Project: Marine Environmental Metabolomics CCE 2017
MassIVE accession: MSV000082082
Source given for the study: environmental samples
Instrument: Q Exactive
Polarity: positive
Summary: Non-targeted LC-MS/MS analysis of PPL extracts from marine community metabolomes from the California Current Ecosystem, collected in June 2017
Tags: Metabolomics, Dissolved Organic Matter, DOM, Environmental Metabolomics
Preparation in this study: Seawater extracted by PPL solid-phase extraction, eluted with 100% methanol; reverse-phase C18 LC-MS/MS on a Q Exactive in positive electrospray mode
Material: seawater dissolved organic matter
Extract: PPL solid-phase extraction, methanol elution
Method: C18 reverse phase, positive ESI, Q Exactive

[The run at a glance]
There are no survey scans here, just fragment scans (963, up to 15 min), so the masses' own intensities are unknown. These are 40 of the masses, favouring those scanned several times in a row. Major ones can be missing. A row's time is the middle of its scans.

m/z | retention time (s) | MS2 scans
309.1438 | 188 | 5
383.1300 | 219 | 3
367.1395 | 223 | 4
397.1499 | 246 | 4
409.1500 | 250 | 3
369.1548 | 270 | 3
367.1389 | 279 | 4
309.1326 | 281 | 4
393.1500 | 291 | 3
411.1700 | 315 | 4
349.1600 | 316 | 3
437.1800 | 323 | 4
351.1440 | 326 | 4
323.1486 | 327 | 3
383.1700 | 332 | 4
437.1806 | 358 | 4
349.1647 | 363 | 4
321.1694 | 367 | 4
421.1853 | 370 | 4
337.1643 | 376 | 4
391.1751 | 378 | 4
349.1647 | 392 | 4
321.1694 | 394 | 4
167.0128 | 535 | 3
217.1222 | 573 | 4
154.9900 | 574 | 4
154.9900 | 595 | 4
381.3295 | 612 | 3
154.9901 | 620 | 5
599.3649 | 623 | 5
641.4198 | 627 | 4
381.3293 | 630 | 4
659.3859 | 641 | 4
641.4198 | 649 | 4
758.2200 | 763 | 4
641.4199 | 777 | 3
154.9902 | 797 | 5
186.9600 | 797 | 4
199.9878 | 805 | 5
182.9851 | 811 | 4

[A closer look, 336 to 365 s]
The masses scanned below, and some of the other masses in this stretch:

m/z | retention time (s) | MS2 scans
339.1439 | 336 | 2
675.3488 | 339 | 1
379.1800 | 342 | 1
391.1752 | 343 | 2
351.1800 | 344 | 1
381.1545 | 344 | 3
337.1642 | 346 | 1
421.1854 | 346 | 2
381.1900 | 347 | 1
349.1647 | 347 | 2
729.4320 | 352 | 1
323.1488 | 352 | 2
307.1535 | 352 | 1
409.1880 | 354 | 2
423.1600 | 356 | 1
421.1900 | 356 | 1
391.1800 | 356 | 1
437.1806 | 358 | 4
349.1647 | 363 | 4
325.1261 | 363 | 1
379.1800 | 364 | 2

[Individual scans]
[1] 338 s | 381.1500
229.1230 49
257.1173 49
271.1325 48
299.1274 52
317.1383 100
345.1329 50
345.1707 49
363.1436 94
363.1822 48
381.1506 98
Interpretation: No confident formula. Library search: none.

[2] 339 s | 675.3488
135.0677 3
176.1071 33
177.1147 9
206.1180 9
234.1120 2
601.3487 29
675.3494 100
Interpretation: Losses from the precursor: C2H2O3 to 601.3487. Tentative formulas, best first: C35H51N2O11+, score 0.14. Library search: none.

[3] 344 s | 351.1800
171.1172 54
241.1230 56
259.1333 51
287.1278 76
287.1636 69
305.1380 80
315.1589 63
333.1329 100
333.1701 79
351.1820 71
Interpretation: Ion C19H27O6+, likely [M+H]+ of C19H26O6; structure open.
Peak formulas, by exact mass: 171.1172 C13H15+ (C6H12O6 lost); 241.1230 C16H17O2+; 259.1333 C16H19O3+ (C3H8O3 lost); 287.1278 C17H19O4+; 287.1636 C18H23O3+ (CH2O2 + H2O lost); 305.1380 C17H21O5+ (C2H6O lost); 315.1589 C19H23O4+ (2 H2O lost); 333.1701 C19H25O5+ (H2O lost); 351.1820 C19H27O6+ precursor

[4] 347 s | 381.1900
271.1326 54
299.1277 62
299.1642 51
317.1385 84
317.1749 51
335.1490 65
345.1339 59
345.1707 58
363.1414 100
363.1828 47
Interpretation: Ion C20H29O7+, likely [M+H]+ of C20H28O7; structure open.
Peak formulas, by exact mass: 271.1326 C17H19O3+; 299.1277 C18H19O4+; 299.1642 C19H23O3+; 317.1385 C18H21O5+; 317.1749 C19H25O4+ (CH2O2 + H2O lost); 335.1490 C18H23O6+ (C2H6O lost); 345.1707 C20H25O5+ (2 H2O lost)

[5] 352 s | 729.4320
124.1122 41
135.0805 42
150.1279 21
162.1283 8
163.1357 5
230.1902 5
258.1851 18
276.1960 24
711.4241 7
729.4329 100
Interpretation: Tentative composition C40H61N2O10+.
Peak formulas, by exact mass: 124.1122 C8H14N+; 135.0805 C9H11O+; 150.1279 C10H16N+; 162.1283 C11H16N+; 163.1357 C11H17N+•; 230.1902 C16H24N+; 258.1851 C17H24NO+; 276.1960 C17H26NO2+; 711.4241 C40H59N2O9+ (H2O lost); 729.4329 C40H61N2O10+ precursor

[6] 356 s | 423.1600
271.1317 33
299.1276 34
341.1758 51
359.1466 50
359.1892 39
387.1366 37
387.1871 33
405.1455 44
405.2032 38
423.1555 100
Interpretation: Probably not a sample metabolite as such: calcium adduct ion, CaC16H33NO7S+. This scan alone may not settle the call.

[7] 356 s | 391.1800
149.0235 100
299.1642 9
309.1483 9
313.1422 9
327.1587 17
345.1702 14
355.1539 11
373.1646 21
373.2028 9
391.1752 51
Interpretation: Probably not a sample metabolite as such: calcium adduct ion, CaC17H34NO4Cl+.

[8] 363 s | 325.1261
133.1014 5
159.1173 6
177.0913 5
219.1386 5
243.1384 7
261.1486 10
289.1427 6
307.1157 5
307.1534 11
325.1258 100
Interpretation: Losses from the precursor: H2O to 307.1157. Small ions: 159.1173 C12H15+, 133.1014 C10H13+. No confident formula. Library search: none.

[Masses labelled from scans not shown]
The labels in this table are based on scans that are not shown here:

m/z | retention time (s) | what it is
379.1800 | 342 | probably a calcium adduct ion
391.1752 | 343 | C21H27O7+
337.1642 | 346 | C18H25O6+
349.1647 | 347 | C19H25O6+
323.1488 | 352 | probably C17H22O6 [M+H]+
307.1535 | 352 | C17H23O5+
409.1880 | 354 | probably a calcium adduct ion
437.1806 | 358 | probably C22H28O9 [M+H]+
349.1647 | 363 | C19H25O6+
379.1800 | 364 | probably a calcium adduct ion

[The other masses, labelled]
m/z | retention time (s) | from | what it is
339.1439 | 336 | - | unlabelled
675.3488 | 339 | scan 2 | unlabelled
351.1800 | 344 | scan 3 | probably C19H26O6 [M+H]+
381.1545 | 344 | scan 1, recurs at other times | unlabelled (perhaps background, or a peak's tail)
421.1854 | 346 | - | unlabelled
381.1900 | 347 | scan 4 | probably C20H28O7 [M+H]+
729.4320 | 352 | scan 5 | tentatively C40H61N2O10+
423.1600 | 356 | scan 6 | probably a calcium adduct ion
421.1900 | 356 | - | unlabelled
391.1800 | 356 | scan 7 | probably a calcium adduct ion
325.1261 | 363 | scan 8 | unlabelled